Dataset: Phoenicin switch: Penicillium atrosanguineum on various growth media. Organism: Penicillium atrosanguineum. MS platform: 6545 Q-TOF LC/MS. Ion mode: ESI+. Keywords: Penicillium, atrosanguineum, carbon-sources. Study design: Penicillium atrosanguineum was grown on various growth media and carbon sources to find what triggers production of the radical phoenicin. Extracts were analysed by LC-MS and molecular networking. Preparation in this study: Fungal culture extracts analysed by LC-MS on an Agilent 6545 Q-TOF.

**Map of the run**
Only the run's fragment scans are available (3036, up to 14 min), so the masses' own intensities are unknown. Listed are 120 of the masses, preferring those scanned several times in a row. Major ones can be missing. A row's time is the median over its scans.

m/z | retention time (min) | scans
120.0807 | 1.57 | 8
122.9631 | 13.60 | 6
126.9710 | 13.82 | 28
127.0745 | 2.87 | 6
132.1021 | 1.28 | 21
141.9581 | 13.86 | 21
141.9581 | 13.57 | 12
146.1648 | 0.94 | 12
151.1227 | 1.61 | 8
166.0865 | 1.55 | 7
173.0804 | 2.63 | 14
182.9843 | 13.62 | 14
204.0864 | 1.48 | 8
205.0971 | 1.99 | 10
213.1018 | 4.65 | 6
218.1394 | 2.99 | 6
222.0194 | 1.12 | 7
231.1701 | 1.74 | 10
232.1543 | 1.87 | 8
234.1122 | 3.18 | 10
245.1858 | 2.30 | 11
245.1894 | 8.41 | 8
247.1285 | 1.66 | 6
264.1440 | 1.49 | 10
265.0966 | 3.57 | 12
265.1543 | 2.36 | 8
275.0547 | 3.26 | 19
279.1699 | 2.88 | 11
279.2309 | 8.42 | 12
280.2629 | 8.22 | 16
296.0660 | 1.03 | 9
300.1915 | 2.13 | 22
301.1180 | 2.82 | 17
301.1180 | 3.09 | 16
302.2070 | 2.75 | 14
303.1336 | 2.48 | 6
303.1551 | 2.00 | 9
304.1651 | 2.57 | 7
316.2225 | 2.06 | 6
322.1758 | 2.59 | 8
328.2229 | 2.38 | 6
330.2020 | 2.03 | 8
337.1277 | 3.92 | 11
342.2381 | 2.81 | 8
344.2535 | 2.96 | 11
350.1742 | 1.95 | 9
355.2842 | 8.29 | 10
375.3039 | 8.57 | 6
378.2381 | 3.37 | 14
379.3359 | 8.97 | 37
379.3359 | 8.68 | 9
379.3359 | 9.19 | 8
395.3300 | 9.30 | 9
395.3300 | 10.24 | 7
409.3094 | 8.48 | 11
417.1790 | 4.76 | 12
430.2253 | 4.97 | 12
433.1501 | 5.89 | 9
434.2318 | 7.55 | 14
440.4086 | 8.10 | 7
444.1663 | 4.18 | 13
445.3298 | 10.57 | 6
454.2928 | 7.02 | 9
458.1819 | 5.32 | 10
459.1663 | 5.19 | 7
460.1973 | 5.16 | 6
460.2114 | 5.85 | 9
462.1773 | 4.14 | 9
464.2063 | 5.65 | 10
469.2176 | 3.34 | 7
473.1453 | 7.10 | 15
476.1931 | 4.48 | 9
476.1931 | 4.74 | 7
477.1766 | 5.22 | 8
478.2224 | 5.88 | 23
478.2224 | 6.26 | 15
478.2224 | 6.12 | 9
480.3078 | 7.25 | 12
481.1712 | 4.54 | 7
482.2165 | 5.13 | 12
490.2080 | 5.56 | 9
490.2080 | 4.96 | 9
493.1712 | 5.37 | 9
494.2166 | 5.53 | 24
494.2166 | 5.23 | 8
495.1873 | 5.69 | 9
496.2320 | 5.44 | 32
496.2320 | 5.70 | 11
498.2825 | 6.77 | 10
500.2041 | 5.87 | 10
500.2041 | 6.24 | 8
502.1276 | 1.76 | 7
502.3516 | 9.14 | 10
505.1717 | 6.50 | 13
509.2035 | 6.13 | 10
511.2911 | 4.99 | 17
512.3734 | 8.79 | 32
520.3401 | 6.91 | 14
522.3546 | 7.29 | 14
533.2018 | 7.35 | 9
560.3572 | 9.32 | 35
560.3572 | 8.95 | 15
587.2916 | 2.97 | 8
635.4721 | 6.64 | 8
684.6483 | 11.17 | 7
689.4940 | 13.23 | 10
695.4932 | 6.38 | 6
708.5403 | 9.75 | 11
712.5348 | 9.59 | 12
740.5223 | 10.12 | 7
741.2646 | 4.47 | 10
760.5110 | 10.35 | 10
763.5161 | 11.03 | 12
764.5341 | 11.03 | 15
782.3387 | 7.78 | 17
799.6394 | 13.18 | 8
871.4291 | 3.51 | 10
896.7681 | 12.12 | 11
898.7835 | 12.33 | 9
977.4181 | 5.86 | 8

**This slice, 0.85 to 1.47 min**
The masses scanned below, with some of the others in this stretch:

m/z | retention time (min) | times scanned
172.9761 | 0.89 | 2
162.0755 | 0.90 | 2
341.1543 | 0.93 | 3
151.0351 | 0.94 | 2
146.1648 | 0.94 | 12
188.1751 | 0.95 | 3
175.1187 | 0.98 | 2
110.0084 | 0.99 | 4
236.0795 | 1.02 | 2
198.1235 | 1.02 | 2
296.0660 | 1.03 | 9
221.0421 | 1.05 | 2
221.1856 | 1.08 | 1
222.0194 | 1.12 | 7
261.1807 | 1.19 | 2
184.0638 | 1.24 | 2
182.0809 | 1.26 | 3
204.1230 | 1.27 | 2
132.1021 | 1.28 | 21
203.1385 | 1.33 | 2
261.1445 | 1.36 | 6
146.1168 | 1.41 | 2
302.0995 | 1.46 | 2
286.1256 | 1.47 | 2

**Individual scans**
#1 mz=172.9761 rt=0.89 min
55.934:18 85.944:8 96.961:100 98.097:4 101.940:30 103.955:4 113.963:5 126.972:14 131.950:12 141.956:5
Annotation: Likely inorganic or metal-containing ion.

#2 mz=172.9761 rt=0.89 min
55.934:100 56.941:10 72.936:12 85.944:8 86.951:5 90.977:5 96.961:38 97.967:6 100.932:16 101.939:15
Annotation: Likely inorganic or metal-containing ion.

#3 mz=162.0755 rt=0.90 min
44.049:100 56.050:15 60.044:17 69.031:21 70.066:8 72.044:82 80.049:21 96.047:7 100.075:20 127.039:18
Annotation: Ion formula C6H12NO4+; adduct and structure open. Possibly formed in the source.
Peaks:
127.039 C6H7O3+ (loss of H2O + NH3)
100.075 C5H10NO+ (loss of CH2O3)
80.049 C5H6N+
72.044 C3H6NO+ (loss of C3H6O3)
60.044 C2H6NO+
56.050 C3H6N+
44.049 C2H6N+

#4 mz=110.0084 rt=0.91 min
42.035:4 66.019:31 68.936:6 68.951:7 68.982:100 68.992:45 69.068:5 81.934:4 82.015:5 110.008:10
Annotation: Best ion formula, uncertain: CH4NO5+. Much of the strong signal is not assigned to this ion.

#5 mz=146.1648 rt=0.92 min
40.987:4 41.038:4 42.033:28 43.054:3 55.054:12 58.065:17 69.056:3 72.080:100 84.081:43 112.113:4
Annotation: Likely spermidine, NCCCCNCCCN (C7H19N3, [M+H]+). A better scan would help confirm this.
Peaks:
72.080 C4H10N+ from *CCCCN
58.065 C3H8N+ (loss of C4H12N2)
55.054 C4H7+
42.033 C2H4N+
Chance of each structure for C7H19N3 [M+H]+:
86% spermidine, NCCCCNCCCN
14% not listed

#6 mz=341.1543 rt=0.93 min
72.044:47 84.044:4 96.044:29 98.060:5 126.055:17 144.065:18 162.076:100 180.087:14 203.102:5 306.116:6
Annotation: C12H25N2O9+; most likely C12H24N2O9 as [M+H]+. No structure assigned.
Peaks:
203.102 C8H15N2O4+
180.087 C6H14NO5+
162.076 C6H12NO4+
144.065 C6H10NO3+
126.055 C6H8NO2+
98.060 C5H8NO+
96.044 C5H6NO+
84.044 C4H6NO+
72.044 C3H6NO+

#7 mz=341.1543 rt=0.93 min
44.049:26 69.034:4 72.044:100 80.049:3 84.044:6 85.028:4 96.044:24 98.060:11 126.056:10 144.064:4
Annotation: Likely Glycan Chitobiose, NC1C(OC2C(CO)OC(O)C(N)C2O)OC(CO)C(O)C1O (C12H24N2O9, [M+H]+).
Peaks:
144.064 C6H10NO3+
98.060 C5H8NO+
96.044 C5H6NO+
84.044 C4H6NO+
72.044 C3H6NO+
44.049 C2H6N+
Chance of each structure for C12H24N2O9 [M+H]+:
74% Glycan Chitobiose, NC1C(OC2C(CO)OC(O)C(N)C2O)OC(CO)C(O)C1O
26% not listed

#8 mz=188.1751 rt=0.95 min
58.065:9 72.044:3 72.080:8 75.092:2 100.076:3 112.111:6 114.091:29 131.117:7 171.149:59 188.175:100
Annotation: Neutral formula C9H21N3O ([M+H]+); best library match N8-Acetylspermidine, SMILES CC(O)=NCCCCNCCCN.
Peaks:
188.175 C9H22N3O+ precursor
171.149 C9H19N2O+ (loss of NH3)
131.117 C6H15N2O+ from *NCCCCN=C(C)O
114.091 C6H12NO+ from *CCCCN=C(C)O
112.111 C7H14N+ (loss of C2H8N2O)
100.076 C5H10NO+ from *CCCN=C(C)O
72.080 C4H10N+
72.044 C3H6NO+
58.065 C3H8N+

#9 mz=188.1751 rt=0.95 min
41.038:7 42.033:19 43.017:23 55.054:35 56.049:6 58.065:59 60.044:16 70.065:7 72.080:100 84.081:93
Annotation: Likely N8-Acetylspermidine, CC(=O)NCCCCNCCCN (C9H21N3O, [M+H]+). A better scan would help confirm this.
Peaks:
84.081 C5H10N+
72.080 C4H10N+
70.065 C4H8N+
60.044 C2H6NO+
58.065 C3H8N+
56.049 C3H6N+
55.054 C4H7+
43.017 C2H3O+
42.033 C2H4N+
41.038 C3H5+
Chance of each structure for C9H21N3O [M+H]+:
80% N8-Acetylspermidine, CC(=O)NCCCCNCCCN
20% not listed

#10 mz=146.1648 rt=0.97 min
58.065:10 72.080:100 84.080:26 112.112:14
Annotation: Best structure, with high confidence: spermidine, NCCCCNCCCN (C7H19N3, [M+H]+).
Peaks:
72.080 C4H10N+ from *CCCCN
58.065 C3H8N+ (loss of C4H12N2)
Chance of each structure for C7H19N3 [M+H]+:
94% spermidine, NCCCCNCCCN
6% not listed

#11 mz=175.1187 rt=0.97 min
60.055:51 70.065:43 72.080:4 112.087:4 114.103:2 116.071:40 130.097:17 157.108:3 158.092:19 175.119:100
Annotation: [M+H]+, C6H14N4O2, N=C(N)NCCCC(N)C(=O)O, Arginine [level 2].
Peaks:
175.119 C6H15N4O2+ precursor
158.092 C6H12N3O2+ (loss of NH3)
157.108 C6H13N4O+ (loss of H2O)
130.097 C5H12N3O+ (loss of CH3NO)
116.071 C5H10NO2+ from *CCCC(N)C(=O)O
114.103 C5H12N3+ (loss of CH3NO2)
112.087 C5H10N3+ (loss of CH5NO2)
72.080 C4H10N+
70.065 C4H8N+

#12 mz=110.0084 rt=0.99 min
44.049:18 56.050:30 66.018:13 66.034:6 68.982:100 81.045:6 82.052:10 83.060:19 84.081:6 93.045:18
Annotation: Likely inorganic or metal-containing ion. A better scan would help confirm this.

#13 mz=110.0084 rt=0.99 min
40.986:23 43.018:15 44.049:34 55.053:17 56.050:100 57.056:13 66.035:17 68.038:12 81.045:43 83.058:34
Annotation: Likely inorganic or metal-containing ion. A better scan would help confirm this.

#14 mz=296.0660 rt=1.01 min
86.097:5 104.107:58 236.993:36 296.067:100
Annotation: Best structure, with high confidence: Glycero-3-phosphocholine, C[N+](C)(C)CCOP(=O)([O-])OCC(O)CO (C8H20NO6P, [M+K]+).
Peaks:
296.067 C8H20KNO6P+ precursor
236.993 C5H11KO6P+ from *CCOP(=O)([O-])OCC(O)CO
104.107 C5H14NO+ choline
86.097 C5H12N+
Chance of each structure for C8H20NO6P [M+K]+:
95% Glycero-3-phosphocholine, C[N+](C)(C)CCOP(=O)([O-])OCC(O)CO
5% not listed

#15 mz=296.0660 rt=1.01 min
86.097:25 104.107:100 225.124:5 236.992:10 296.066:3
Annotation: Likely Glycero-3-phosphocholine, C[N+](C)(C)CCOP(=O)([O-])OCC(O)CO (C8H20NO6P, [M+K]+).
Peaks:
296.066 C8H20KNO6P+ precursor
236.992 C5H11KO6P+ from *CCOP(=O)([O-])OCC(O)CO
104.107 C5H14NO+ choline
86.097 C5H12N+
Chance of each structure for C8H20NO6P [M+K]+:
87% Glycero-3-phosphocholine, C[N+](C)(C)CCOP(=O)([O-])OCC(O)CO
13% not listed

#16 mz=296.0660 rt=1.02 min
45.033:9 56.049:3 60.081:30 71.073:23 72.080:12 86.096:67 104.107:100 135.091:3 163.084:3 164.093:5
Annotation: Likely Glycero-3-phosphocholine, C[N+](C)(C)CCOP(=O)([O-])OCC(O)CO (C8H20NO6P, [M+K]+).
Peaks:
104.107 C5H14NO+ choline
86.096 C5H12N+
72.080 C4H10N+
60.081 C3H10N+ protonated trimethylamine
45.033 C2H5O+
Chance of each structure for C8H20NO6P [M+K]+:
86% Glycero-3-phosphocholine, C[N+](C)(C)CCOP(=O)([O-])OCC(O)CO
14% not listed

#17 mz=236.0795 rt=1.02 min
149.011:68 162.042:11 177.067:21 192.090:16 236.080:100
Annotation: Tentatively Hercynine, C[N+](C)(C)C(Cc1cnc[nH]1)C(=O)[O-] (C9H15N3O2, [M+K]+). Class: Carboxylic acids and derivatives. This ion alone may not settle the call.
Peaks:
236.080 C9H15KN3O2+ precursor
192.090 C8H15KN3+ (loss of CO2)
162.042 C6H9KN3+ (loss of C3H6O2)
149.011 C5H6KN2O+ (loss of C4H9NO)

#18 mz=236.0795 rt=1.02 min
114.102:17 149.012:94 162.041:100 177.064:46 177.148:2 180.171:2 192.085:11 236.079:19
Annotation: Ion formula C9H15KN3O2+; adduct and structure open. This ion alone may not settle the call. Much of the strong signal is not assigned to this ion.

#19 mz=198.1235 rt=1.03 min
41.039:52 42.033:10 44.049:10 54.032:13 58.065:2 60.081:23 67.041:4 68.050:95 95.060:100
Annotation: Elutes with scan 17, and the two masses fit one molecule, C9H15N3O2, as [M+K]+ there and [M+H]+ here. Likely Hercynine, C[N+](C)(C)C(Cc1cnc[nH]1)C(=O)[O-] (C9H15N3O2, [M+H]+). Class: Carboxylic acids and derivatives.
Peaks:
95.060 C5H7N2+
68.050 C4H6N+
60.081 C3H10N+ protonated trimethylamine
44.049 C2H6N+
42.033 C2H4N+
41.039 C3H5+
Chance of each structure for C9H15N3O2 [M+H]+:
77% Hercynine, C[N+](C)(C)C(Cc1cnc[nH]1)C(=O)[O-]
23% not listed

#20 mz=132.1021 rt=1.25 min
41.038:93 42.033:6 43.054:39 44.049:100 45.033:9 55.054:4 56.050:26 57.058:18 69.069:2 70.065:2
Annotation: C6H14NO2+; most likely C6H13NO2 as [M+H]+. No structure assigned. Class: Carboxylic acids and derivatives.
Peaks:
56.050 C3H6N+ (loss of C3H8O2)
45.033 C2H5O+ (loss of C4H9NO)
44.049 C2H6N+ (loss of C4H8O2)
43.054 C3H7+ (loss of C3H7NO2)
42.033 C2H4N+ (loss of C4H10O2)
41.038 C3H5+ (loss of C3H9NO2)
Chance of each structure for C6H13NO2 [M+H]+:
40% Leucine, CC(C)CC(N)C(=O)O
20% Isoleucine, CCC(C)C(N)C(=O)O
40% not listed

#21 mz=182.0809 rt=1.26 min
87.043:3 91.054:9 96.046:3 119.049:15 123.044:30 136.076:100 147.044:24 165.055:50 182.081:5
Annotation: C9H11NO3, seen as [M+H]+. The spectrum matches Tyrosine, NC(Cc1ccc(O)cc1)C(=O)O (MSI level 2).
Peaks:
182.081 C9H12NO3+ precursor
165.055 C9H9O3+ (loss of NH3)
147.044 C9H7O2+ (loss of H2O + NH3)
136.076 C8H10NO+ (loss of CH2O2)
123.044 C7H7O2+ (loss of C2H5NO)
119.049 C8H7O+ (loss of CH5NO2)
91.054 C7H7+ (loss of C2H5NO3)

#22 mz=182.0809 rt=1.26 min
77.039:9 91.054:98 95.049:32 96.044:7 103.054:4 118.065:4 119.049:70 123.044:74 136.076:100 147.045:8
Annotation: Level 2: Tyrosine | C9H11NO3 | [M+H]+ | NC(Cc1ccc(O)cc1)C(=O)O.
Peaks:
147.045 C9H7O2+ (loss of H2O + NH3)
136.076 C8H10NO+ tyrosine immonium
123.044 C7H7O2+ (loss of C2H5NO)
119.049 C8H7O+ (loss of CH5NO2)
118.065 C8H8N+ (loss of CH2O2 + H2O)
103.054 C8H7+ (loss of CH5NO3)
95.049 C6H7O+ from *c1ccc(O)cc1
91.054 C7H7+ benzyl/tropylium

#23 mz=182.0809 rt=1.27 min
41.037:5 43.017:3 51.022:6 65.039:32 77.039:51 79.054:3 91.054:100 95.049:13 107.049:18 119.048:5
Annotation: Ion formula C9H12NO3+; adduct and structure open.
Peaks:
119.048 C8H7O+ (loss of CH5NO2)
107.049 C7H7O+ (loss of C2H5NO2)
95.049 C6H7O+ (loss of C3H5NO2)
91.054 C7H7+ (loss of C2H5NO3)
77.039 C6H5+
65.039 C5H5+
51.022 C4H3+

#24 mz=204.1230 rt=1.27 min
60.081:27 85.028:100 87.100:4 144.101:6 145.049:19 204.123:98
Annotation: Ion formula C9H18NO4+; adduct and structure open.
Peaks:
204.123 C9H18NO4+ precursor
145.049 C6H9O4+ (loss of C3H9N)
144.101 C7H14NO2+ (loss of C2H4O2)
85.028 C4H5O2+
60.081 C3H10N+

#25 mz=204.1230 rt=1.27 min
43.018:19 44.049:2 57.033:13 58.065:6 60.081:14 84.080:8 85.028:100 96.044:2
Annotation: [M+H]+ of Acetylcarnitine (C9H17NO4); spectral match. C(C(=O)[O-])C(C[N+](C)(C)C)OC(C)=O.
Peaks:
85.028 C4H5O2+ acylcarnitine marker
84.080 C5H10N+
60.081 C3H10N+ protonated trimethylamine
58.065 C3H8N+ dimethyliminium
57.033 C3H5O+
44.049 C2H6N+
43.018 C2H3O+

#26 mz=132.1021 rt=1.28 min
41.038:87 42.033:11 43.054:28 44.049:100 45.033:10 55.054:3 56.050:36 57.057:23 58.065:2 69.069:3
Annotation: C6H14NO2+; most likely C6H13NO2 as [M+H]+. No structure assigned.
Peaks:
56.050 C3H6N+ (loss of C3H8O2)
45.033 C2H5O+ (loss of C4H9NO)
44.049 C2H6N+ (loss of C4H8O2)
43.054 C3H7+ (loss of C3H7NO2)
42.033 C2H4N+ (loss of C4H10O2)
41.038 C3H5+ (loss of C3H9NO2)
Chance of each structure for C6H13NO2 [M+H]+:
40% Leucine, CC(C)CC(N)C(=O)O
20% Isoleucine, CCC(C)C(N)C(=O)O
40% not listed

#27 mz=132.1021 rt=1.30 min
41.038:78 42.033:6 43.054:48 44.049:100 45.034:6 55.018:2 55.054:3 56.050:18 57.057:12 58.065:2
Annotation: C6H14NO2+; most likely C6H13NO2 as [M+H]+. No structure assigned.
Peaks:
56.050 C3H6N+ (loss of C3H8O2)
45.034 C2H5O+ (loss of C4H9NO)
44.049 C2H6N+ (loss of C4H8O2)
43.054 C3H7+ (loss of C3H7NO2)
42.033 C2H4N+ (loss of C4H10O2)
41.038 C3H5+ (loss of C3H9NO2)
Chance of each structure for C6H13NO2 [M+H]+:
40% Leucine, CC(C)CC(N)C(=O)O
20% Isoleucine, CCC(C)C(N)C(=O)O
40% not listed

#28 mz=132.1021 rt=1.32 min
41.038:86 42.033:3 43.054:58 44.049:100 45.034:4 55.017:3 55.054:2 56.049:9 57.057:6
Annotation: Tentative: Leucine (C6H13NO2, [M+H]+), CC(C)CC(N)C(=O)O, or a close isomer. Alternative with the same formula: Norleucine (CCCCC(N)C(=O)O).
Peaks:
55.054 C4H7+ (loss of C2H7NO2)
55.017 C3H3O+
44.049 C2H6N+ (loss of C4H8O2)
43.054 C3H7+ (loss of C3H7NO2)
41.038 C3H5+ (loss of C3H9NO2)

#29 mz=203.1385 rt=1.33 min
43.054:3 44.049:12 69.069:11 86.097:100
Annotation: Ion formula C9H19N2O3+; adduct and structure open.
Peaks:
86.097 C5H12N+
69.069 C5H9+
44.049 C2H6N+

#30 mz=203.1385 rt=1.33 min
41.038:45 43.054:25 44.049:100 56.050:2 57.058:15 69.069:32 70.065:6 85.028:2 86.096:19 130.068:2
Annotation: C9H19N2O3+; most likely C9H18N2O3 as [M+H]+. No structure assigned.
Peaks:
86.096 C5H12N+
70.065 C4H8N+
69.069 C5H9+
44.049 C2H6N+
43.054 C3H7+
41.038 C3H5+
Chance of each structure for C9H18N2O3 [M+H]+:
12% Leu-ala, CC(C)CC(N)C(=O)NC(C)C(=O)O
5% H-ile-ala-oh, CCC(C)C(N)C(=O)NC(C)C(=O)O
83% not listed

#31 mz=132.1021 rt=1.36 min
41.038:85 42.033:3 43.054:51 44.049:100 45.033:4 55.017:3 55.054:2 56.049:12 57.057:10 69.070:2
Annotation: C6H14NO2+; most likely C6H13NO2 as [M+H]+. No structure assigned. Class: Carboxylic acids and derivatives.
Peaks:
56.049 C3H6N+ (loss of C3H8O2)
44.049 C2H6N+ (loss of C4H8O2)
43.054 C3H7+ (loss of C3H7NO2)
41.038 C3H5+ (loss of C3H9NO2)
Chance of each structure for C6H13NO2 [M+H]+:
40% Leucine, CC(C)CC(N)C(=O)O
20% Isoleucine, CCC(C)C(N)C(=O)O
40% not listed

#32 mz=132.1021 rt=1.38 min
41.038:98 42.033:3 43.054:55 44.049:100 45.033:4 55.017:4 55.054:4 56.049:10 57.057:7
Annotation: Tentative: Leucine (C6H13NO2, [M+H]+), CC(C)CC(N)C(=O)O, or a close isomer. The isomer Norleucine (CCCCC(N)C(=O)O) fits about as well.
Peaks:
55.054 C4H7+ (loss of C2H7NO2)
55.017 C3H3O+
44.049 C2H6N+ (loss of C4H8O2)
43.054 C3H7+ (loss of C3H7NO2)
41.038 C3H5+ (loss of C3H9NO2)

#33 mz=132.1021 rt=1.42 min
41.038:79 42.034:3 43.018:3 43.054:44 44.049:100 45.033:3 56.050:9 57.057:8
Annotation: C6H14NO2+; most likely C6H13NO2 as [M+H]+. No structure assigned.
Peaks:
56.050 C3H6N+ (loss of C3H8O2)
44.049 C2H6N+ (loss of C4H8O2)
43.054 C3H7+ (loss of C3H7NO2)
41.038 C3H5+ (loss of C3H9NO2)
Chance of each structure for C6H13NO2 [M+H]+:
40% Leucine, CC(C)CC(N)C(=O)O
20% Isoleucine, CCC(C)C(N)C(=O)O
40% not listed

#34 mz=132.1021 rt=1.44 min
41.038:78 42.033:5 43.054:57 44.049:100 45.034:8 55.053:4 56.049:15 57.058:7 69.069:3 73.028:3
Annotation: C6H14NO2+; most likely C6H13NO2 as [M+H]+. No structure assigned.
Peaks:
56.049 C3H6N+ (loss of C3H8O2)
45.034 C2H5O+ (loss of C4H9NO)
44.049 C2H6N+ (loss of C4H8O2)
43.054 C3H7+ (loss of C3H7NO2)
42.033 C2H4N+ (loss of C4H10O2)
41.038 C3H5+ (loss of C3H9NO2)
Chance of each structure for C6H13NO2 [M+H]+:
40% Leucine, CC(C)CC(N)C(=O)O
20% Isoleucine, CCC(C)C(N)C(=O)O
40% not listed

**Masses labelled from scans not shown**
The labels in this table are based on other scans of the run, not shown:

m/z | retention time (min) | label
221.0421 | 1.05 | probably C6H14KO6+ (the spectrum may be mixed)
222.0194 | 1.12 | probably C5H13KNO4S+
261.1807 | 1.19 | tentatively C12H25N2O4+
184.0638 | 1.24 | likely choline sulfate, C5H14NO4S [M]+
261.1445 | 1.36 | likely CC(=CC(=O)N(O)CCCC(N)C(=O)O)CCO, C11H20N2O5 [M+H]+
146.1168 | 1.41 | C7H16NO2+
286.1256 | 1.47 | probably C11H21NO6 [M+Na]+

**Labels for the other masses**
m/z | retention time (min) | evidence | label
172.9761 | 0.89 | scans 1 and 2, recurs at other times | probably an inorganic or metal-containing ion (perhaps background, or a peak's tail)
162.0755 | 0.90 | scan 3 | C6H12NO4+
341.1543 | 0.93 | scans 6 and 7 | likely Glycan Chitobiose, C12H24N2O9 [M+H]+
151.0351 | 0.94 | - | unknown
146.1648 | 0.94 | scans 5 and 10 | likely spermidine, C7H19N3 [M+H]+
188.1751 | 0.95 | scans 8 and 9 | putatively N8-Acetylspermidine, C9H21N3O [M+H]+
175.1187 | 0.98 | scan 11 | putatively Arginine, C6H14N4O2 [M+H]+
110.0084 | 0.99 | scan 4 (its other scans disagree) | tentatively CH4NO5+ (the spectrum may be mixed)
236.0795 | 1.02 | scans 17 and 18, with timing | probably [M+K]+ of the molecule that gives 198.1235 (likely Hercynine)
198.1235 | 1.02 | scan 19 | likely Hercynine, C9H15N3O2 [M+H]+
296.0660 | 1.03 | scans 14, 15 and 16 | Glycero-3-phosphocholine, C8H20NO6P [M+K]+
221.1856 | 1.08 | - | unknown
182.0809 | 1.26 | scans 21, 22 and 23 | putatively Tyrosine, C9H11NO3 [M+H]+
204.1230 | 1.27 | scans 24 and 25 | putatively Acetylcarnitine, C9H17NO4 [M+H]+
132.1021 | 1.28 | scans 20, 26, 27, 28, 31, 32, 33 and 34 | tentatively Leucine or an isomer, C6H13NO2 [M+H]+
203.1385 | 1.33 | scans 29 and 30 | probably C9H18N2O3 [M+H]+
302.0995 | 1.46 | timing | probably [M+K]+ of the molecule that gives 286.1256 (C11H21NO6)

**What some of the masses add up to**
- At 1.02 min, 2 masses probably come from one molecule, likely Hercynine (C9H15N3O2): 198.1235 [M+H]+ and 236.0795 [M+K]+.
- At 1.47 min, 2 masses probably come from one molecule, C11H21NO6: 286.1256 [M+Na]+ and 302.0995 [M+K]+.